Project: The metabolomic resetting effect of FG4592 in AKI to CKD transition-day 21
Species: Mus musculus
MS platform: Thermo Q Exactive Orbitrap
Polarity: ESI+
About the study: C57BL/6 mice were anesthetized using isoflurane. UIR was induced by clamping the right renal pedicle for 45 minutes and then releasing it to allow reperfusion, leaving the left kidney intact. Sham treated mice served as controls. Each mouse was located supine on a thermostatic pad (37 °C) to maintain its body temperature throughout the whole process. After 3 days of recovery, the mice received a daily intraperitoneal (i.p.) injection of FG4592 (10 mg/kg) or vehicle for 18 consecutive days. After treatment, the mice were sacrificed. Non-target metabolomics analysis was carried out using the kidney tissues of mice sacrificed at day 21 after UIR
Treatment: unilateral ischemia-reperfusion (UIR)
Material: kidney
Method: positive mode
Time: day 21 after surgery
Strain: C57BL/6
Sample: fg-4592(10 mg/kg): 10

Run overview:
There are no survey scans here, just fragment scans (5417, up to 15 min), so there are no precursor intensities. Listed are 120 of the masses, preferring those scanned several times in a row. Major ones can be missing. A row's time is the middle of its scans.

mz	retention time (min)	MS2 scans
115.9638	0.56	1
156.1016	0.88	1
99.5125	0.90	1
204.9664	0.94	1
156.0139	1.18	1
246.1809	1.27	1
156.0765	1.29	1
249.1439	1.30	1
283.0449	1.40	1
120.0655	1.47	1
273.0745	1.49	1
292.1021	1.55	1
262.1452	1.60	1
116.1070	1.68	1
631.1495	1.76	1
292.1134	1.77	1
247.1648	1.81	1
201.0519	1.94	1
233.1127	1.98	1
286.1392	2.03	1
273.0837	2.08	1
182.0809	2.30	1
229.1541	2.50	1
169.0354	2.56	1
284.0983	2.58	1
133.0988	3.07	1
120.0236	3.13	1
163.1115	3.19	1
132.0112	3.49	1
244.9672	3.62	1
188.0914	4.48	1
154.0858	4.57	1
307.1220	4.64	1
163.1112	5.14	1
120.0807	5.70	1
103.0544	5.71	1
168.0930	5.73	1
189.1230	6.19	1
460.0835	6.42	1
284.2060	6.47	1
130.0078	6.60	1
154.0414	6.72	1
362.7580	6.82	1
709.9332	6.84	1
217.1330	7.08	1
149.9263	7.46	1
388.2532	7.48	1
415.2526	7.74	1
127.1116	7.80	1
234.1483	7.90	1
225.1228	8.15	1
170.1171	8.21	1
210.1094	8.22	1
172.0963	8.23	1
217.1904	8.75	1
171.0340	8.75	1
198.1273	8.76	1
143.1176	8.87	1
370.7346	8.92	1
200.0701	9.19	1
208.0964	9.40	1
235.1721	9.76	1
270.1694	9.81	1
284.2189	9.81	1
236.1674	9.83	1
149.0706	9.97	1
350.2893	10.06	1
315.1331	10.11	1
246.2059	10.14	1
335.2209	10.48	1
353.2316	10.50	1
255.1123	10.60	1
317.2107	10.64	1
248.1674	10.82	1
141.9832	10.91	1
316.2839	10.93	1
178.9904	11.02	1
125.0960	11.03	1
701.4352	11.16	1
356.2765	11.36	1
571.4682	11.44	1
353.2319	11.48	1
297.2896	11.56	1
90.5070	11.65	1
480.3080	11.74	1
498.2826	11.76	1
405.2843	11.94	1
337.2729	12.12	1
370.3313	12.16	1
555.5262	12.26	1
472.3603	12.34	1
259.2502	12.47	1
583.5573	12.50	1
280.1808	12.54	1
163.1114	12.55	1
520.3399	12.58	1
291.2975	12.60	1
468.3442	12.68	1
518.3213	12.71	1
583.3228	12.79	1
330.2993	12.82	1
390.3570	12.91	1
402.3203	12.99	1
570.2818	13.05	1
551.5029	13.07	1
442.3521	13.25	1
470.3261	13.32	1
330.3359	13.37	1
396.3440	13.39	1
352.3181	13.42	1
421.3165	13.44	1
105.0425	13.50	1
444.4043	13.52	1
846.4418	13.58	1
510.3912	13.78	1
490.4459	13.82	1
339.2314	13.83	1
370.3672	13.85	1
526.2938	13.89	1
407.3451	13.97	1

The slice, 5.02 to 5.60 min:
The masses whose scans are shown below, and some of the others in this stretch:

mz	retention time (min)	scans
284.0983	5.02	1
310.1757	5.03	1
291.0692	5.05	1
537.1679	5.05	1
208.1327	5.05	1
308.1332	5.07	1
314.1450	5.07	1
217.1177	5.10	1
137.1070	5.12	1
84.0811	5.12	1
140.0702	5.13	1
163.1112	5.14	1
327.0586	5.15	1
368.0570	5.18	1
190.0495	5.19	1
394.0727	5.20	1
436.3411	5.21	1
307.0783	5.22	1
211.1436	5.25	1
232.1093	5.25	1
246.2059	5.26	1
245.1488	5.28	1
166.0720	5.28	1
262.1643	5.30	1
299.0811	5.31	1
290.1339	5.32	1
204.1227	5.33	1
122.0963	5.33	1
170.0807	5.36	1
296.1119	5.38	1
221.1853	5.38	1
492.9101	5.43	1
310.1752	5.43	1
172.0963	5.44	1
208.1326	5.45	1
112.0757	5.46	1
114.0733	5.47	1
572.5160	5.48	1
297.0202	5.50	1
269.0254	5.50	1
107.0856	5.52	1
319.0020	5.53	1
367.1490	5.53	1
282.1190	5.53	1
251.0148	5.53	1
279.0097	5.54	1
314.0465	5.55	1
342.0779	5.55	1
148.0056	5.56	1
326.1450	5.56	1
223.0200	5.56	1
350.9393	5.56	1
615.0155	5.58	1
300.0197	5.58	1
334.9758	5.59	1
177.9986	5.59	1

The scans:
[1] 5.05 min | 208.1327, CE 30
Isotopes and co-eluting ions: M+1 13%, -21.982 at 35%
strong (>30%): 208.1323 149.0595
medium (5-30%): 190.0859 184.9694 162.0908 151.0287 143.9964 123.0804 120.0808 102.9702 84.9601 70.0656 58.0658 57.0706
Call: Composition C12H18NO2+; not identified further. Confidence 0.93.

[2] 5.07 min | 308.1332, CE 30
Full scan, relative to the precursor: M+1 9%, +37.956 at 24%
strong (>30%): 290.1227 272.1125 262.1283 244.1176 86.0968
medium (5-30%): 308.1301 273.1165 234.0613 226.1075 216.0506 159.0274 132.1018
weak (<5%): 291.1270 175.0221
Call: C12H22NO8+; most likely C12H21NO8 as [M+H]+. No structure assigned. Confidence 0.97. Likely class: Carboxylic acids and derivatives.
Candidates for C12H21NO8 [M+H]+, with the chance of each: CC(C)CC(NC(=O)C1OC(O)C(O)C(O)C1O)C(=O)O (in silico): 0.10; not listed: 0.90

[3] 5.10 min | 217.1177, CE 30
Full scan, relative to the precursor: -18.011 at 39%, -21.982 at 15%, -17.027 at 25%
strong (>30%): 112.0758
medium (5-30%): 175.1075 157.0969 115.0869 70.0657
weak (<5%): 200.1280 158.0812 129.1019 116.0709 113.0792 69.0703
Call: Level 2: 2,5-Bis(acetylamino)pentanoic acid | C9H16N2O4 | [M+H]+ | CC(=O)NCCCC(NC(C)=O)C(=O)O

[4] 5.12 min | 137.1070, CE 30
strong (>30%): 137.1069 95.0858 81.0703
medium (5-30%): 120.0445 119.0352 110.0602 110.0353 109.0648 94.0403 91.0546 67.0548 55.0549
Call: Composition C8H13N2+; not identified further. Confidence 1.00.
Candidates for C8H12N2 [M+H]+, with the chance of each: Phenelzine, NNCCc1ccccc1: 0.10; N,n-dimethyl-1,4-phenylenediamine, CN(C)c1ccc(N)cc1: 0.04; not listed: 0.86

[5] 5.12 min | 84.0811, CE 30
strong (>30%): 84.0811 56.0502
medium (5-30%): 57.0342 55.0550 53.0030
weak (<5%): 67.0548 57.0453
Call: Composition C5H10N+; not identified further. Confidence 0.91.
Candidates for C5H9N [M+H]+, with the chance of each: Pentanenitrile, CCCCC#N: 0.18; 2-methyl-3-methylideneazetidine, C=C1CNC1C: 0.04; not listed: 0.78

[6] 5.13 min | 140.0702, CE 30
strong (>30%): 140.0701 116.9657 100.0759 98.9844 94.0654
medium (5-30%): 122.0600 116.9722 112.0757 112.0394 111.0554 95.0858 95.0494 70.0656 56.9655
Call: Composition C7H10NO2+; not identified further. Confidence 0.99.

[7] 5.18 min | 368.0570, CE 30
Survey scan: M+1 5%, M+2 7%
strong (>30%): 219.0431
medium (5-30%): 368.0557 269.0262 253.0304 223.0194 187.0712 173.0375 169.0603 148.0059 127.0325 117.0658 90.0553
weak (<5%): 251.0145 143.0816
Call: Small ions: 117.0658 C4H9N2O2+, 90.0553 C3H8NO2+.

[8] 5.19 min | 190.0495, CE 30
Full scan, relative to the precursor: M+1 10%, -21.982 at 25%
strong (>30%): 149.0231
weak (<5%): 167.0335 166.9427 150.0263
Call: Ion formula probably C10H8NO3+. Confidence 0.57.

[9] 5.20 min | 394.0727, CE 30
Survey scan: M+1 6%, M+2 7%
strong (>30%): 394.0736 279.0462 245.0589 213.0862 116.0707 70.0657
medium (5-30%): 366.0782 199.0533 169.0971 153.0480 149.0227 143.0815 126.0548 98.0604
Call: Precursor loses CO to 366.0782. Ion formula probably C13H20N3O7S2+. This ion alone may not settle the call. Confidence 0.68.

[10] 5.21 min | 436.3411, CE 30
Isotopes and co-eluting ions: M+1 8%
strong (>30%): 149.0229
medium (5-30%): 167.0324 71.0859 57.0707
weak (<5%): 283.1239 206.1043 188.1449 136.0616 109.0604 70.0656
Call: C26H46NO4+; most likely C26H42O4 as [M+NH4]+. No structure assigned. Confidence 0.97. Likely class: Benzene and substituted derivatives.

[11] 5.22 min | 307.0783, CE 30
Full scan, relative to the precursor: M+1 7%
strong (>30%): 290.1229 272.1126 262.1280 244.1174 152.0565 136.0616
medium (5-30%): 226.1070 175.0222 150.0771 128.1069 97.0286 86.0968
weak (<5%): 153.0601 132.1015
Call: Small ions: 128.1069 C7H14NO+, 97.0286 C5H5O2+, 86.0968 C5H12N+. Possible markers: 86.0968 (leucine or isoleucine immonium).

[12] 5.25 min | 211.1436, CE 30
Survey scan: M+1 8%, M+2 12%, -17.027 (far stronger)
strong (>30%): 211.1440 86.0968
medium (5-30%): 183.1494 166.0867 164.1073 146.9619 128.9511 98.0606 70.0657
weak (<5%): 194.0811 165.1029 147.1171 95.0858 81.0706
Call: Precursor loses CO to 183.1494, C2H7N to 166.0867, C2H6O to 165.1029. [M+H]+ of C11H18N2O2; probably Cyclo(proline-leucine), CC(C)CC1NC(=O)C2CCCN2C1=O or a near isomer. Confidence 0.80. Likely class: Carboxylic acids and derivatives.
Candidates for C11H18N2O2 [M+H]+, with the chance of each: Cyclo(proline-leucine), CC(C)CC1NC(=O)C2CCCN2C1=O: 0.46; not listed: 0.54

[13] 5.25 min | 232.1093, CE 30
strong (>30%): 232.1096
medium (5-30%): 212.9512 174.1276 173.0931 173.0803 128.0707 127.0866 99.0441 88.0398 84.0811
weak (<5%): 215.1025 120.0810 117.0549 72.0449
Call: Small ions: 128.0707 C6H10NO2+, 99.0441 C5H7O2+, 88.0398 C3H6NO2+, 84.0811 C5H10N+, 72.0449 C3H6NO+. Possible markers: 84.0811 (lysine or pipecolate immonium). The spectrum may be mixed.

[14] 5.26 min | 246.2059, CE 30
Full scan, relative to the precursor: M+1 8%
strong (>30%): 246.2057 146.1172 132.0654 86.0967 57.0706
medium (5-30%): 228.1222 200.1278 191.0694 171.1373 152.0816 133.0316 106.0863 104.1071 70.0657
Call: Composition C13H28NO3+; not identified further. Confidence 0.95.

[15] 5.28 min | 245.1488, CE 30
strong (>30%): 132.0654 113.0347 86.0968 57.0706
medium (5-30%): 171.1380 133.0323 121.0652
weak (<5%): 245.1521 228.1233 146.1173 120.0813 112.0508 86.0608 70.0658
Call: C11H21N2O4+; most likely C11H20N2O4 as [M+H]+. No structure assigned. Confidence 0.96. Likely class: Carboxylic acids and derivatives.
Candidates for C11H20N2O4 [M+H]+, with the chance of each: CC(C)CC(N)C(=O)N1CC(O)CC1C(=O)O: 0.14; isoleucyl-hydroxyproline, CCC(C)C(N)C(=O)N1CC(O)CC1C(=O)O: 0.10; not listed: 0.76

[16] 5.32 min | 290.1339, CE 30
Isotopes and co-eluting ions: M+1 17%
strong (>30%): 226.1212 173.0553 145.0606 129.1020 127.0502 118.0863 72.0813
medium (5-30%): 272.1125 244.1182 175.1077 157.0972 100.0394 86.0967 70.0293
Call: C11H20N3O6+; most likely C11H19N3O6 as [M+H]+. No structure assigned. Confidence 0.98.
Candidates for C11H19N3O6 [M+H]+, with the chance of each: Asp-Gly-Val, CC(C)C(NC(=O)CNC(=O)C(N)CC(=O)O)C(=O)O: 0.14; CC(C)C(NC(=O)CNC(=O)CC(N)C(=O)O)C(=O)O (in silico): 0.04; not listed: 0.82

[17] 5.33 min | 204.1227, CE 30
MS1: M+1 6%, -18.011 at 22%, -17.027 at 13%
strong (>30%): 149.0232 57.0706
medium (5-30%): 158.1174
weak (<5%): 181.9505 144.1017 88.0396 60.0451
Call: Precursor loses CH2O2 to 158.1174. Composition C9H18NO4+; not identified further. Some main peaks are unassigned, so the spectrum may be mixed.

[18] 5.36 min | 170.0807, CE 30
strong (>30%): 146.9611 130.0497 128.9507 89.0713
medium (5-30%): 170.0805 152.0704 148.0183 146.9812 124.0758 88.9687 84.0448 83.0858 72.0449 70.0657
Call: Ion formula probably C8H12NO3+. This ion alone may not settle the call. Some main peaks are unassigned, so the spectrum may be mixed. The spectrum may be mixed.

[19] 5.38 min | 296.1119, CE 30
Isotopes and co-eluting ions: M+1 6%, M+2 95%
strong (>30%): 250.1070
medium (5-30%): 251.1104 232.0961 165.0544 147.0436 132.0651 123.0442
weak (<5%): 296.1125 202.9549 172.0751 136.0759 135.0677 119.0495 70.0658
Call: Level 3: related to the [M+H]+ ion of a known compound, O=C(O)C1CCCN1C(Cc1ccc(O)cc1)C(=O)O, with +O (+15.9949 Da). That gives C14H17NO6 ([M+H]+). Reads as an extra oxygen (hydroxylated or oxidized form). Treat the relationship as a lead only.

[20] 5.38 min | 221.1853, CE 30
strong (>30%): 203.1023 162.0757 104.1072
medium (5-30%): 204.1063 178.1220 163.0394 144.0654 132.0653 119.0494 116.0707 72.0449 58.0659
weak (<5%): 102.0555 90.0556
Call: Small ions: 104.1072 C5H14NO+, 58.0659 C3H8N+. Possible markers: 104.1072 (choline). The spectrum may be mixed.

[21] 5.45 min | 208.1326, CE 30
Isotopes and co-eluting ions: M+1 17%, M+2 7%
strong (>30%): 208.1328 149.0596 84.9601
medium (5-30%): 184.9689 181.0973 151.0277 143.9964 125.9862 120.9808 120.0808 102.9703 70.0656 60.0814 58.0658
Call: Composition C12H18NO2+; not identified further. Confidence 1.00.

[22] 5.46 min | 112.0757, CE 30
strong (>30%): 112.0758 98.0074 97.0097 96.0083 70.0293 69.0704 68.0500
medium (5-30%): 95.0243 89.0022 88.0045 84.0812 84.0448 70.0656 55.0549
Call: Precursor loses C3H6 to 70.0293, HNCO to 69.0704. C6H10NO+; most likely C6H9NO as [M+H]+. No structure assigned. Confidence 0.85. The spectrum may be mixed.

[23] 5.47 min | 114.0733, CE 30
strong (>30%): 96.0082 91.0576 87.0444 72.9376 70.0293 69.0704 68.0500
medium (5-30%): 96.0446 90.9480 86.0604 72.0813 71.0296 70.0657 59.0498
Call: No annotation. The spectrum may be mixed.

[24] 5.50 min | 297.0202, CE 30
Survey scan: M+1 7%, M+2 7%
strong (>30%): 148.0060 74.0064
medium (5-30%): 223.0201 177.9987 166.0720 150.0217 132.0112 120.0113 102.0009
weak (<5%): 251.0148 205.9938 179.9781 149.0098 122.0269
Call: [M+H]+ of C8H12N2O6S2; best candidate, uncertain: O=CNC(CSSCC(NC=O)C(=O)O)C(=O)O. Confidence 0.53. Likely class: Carboxylic acids and derivatives.
Candidates for C8H12N2O6S2 [M+H]+, with the chance of each: O=CNC(CSSCC(NC=O)C(=O)O)C(=O)O: 0.53; not listed: 0.47

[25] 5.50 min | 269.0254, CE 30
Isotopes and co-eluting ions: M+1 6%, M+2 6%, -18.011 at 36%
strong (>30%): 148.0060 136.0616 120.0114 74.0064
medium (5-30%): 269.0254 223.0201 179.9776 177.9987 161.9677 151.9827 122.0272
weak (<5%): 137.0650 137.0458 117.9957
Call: C7H13N2O5S2+; most likely C7H12N2O5S2 as [M+H]+. No structure assigned. Confidence 0.99. Likely class: Carboxylic acids and derivatives.
Candidates for C7H12N2O5S2 [M+H]+, with the chance of each: NC(CSSCC(NC=O)C(=O)O)C(=O)O (in silico): 0.16; not listed: 0.84

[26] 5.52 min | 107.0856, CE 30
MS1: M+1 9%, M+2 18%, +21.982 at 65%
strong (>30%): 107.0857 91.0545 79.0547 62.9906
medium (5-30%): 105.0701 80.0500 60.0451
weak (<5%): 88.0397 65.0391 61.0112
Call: Precursor loses C2H4 to 79.0547. Composition C8H11+; not identified further. May be an in-source fragment.

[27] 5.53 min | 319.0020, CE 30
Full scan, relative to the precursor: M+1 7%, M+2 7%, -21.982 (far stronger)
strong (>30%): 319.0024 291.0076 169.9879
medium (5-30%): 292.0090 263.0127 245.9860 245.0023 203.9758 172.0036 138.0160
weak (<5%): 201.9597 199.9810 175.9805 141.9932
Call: Comes out with scan 24, and the two masses fit one molecule, C8H12N2O6S2, as [M+H]+ there and [M+Na]+ here. The ion is then C8H12N2NaO6S2+.

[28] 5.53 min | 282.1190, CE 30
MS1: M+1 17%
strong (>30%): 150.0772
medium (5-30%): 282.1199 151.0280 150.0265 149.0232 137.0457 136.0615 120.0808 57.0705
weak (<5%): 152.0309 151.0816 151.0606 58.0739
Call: Composition C11H16N5O4+; not identified further. Confidence 1.00. Likely class: Purine nucleosides.

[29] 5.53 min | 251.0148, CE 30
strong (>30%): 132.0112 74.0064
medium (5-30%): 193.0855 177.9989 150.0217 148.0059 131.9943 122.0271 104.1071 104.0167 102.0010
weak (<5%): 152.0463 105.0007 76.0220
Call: Ion formula probably C7H11N2O4S2+. Confidence 0.80. Likely class: Carboxylic acids and derivatives.
Candidates for C7H12N2O5S2 [M+H-H2O]+, with the chance of each: NC(CSSCC(NC=O)C(=O)O)C(=O)O (in silico): 0.18; not listed: 0.82

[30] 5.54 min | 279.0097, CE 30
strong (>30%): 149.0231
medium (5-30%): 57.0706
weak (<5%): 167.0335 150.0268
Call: Composition C8H11N2O5S2+; not identified further. This ion alone may not settle the call. Confidence 0.98.

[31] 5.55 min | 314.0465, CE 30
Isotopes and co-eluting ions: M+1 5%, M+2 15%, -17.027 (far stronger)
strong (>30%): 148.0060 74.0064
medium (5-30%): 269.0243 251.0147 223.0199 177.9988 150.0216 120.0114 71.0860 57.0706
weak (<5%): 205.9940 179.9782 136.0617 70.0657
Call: Elutes with scan 24, and together they fit one molecule, C8H12N2O6S2, as [M+H]+ there and [M+NH4]+ here. That would make the ion C8H16N3O6S2+.

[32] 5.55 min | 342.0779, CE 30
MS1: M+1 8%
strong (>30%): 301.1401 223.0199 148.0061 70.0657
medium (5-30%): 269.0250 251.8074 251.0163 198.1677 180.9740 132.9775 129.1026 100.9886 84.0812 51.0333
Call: Precursor loses C3H9NO2 to 251.0163. Small ions: 129.1026 C6H13N2O+, 84.0812 C5H10N+, 70.0657 C4H8N+. Possible markers: 84.0812 (lysine or pipecolate immonium), 70.0657 (proline immonium).

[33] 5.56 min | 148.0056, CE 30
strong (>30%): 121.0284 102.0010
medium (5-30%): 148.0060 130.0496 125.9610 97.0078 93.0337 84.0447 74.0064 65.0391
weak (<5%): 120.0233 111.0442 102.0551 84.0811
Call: Precursor loses CH2O2 to 102.0010, C2H2O3 to 74.0064. Small ions: 84.0447 C4H6NO+.

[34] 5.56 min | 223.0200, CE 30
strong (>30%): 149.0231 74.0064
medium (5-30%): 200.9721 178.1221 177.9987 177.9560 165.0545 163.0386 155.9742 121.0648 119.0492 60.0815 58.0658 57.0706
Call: Not annotated. The spectrum may be mixed.

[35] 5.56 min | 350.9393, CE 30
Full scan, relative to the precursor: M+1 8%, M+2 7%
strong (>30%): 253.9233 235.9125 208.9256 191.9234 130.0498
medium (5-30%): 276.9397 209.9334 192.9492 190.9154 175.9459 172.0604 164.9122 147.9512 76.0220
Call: Reads as inorganic or metal-containing ion. Confidence 0.80.

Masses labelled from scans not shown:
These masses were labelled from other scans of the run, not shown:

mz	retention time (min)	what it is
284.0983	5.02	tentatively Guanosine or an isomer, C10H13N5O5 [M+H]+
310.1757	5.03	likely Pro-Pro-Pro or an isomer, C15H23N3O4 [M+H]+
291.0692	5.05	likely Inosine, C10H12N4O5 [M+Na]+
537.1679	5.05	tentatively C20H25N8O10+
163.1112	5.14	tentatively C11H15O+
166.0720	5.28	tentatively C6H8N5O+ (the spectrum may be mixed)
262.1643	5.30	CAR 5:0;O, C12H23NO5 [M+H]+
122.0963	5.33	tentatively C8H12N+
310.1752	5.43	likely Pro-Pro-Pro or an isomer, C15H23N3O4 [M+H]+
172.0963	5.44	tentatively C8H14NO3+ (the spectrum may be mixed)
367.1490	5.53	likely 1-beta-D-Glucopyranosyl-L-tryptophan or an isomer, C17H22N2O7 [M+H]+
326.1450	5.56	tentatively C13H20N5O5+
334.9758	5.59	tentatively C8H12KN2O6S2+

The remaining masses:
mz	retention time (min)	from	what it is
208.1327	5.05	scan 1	C12H18NO2+
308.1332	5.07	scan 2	probably C12H21NO8 [M+H]+
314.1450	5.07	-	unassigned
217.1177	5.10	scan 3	putatively 2,5-Bis(acetylamino)pentanoic acid, C9H16N2O4 [M+H]+
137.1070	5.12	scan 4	C8H13N2+
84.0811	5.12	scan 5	C5H10N+
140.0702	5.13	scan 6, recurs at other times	C7H10NO2+ (perhaps background, or a peak's tail)
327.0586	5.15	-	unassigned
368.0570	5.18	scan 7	unassigned
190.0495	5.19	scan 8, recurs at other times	tentatively C10H8NO3+ (perhaps background, or a peak's tail)
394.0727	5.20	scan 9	tentatively C13H20N3O7S2+
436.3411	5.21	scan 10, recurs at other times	probably C26H42O4 [M+NH4]+ (perhaps background, or a peak's tail)
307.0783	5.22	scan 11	unassigned
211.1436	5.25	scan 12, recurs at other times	likely Cyclo(proline-leucine) or an isomer, C11H18N2O2 [M+H]+ (perhaps background, or a peak's tail)
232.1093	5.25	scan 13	unassigned
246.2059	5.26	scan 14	C13H28NO3+
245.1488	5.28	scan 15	probably C11H20N2O4 [M+H]+
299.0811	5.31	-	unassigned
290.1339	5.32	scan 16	probably C11H19N3O6 [M+H]+
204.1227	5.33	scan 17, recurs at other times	probably C9H18NO4+ (the spectrum may be mixed) (perhaps background, or a peak's tail)
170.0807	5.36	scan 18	tentatively C8H12NO3+ (the spectrum may be mixed)
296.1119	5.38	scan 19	probably C14H17NO6 [M+H]+
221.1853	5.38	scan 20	unassigned
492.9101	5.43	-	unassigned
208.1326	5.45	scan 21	C12H18NO2+
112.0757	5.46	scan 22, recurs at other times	probably C6H9NO [M+H]+ (the spectrum may be mixed) (perhaps background, or a peak's tail)
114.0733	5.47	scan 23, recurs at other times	unassigned (perhaps background, or a peak's tail)
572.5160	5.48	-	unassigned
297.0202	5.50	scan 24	tentatively O=CNC(CSSCC(NC=O)C(=O)O)C(=O)O, C8H12N2O6S2 [M+H]+
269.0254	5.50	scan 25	probably C7H12N2O5S2 [M+H]+
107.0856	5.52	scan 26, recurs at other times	probably C8H11+ (perhaps background, or a peak's tail)
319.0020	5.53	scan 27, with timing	probably [M+Na]+ of the molecule that gives 297.0202 (tentatively O=CNC(CSSCC(NC=O)C(=O)O)C(=O)O)
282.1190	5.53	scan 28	C11H16N5O4+
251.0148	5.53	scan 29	tentatively C7H11N2O4S2+
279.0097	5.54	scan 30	probably C8H11N2O5S2+
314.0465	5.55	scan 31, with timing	probably [M+NH4]+ of the molecule that gives 297.0202 (tentatively O=CNC(CSSCC(NC=O)C(=O)O)C(=O)O)
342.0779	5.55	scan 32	unassigned
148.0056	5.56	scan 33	unassigned
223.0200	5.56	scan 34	unassigned
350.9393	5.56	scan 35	probably an inorganic or metal-containing ion
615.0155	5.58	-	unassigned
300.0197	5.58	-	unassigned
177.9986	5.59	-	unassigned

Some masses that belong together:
- At 5.50 min, 3 masses probably come from one molecule, tentatively O=CNC(CSSCC(NC=O)C(=O)O)C(=O)O (C8H12N2O6S2): 297.0202 [M+H]+, 319.0020 [M+Na]+ and 314.0465 [M+NH4]+.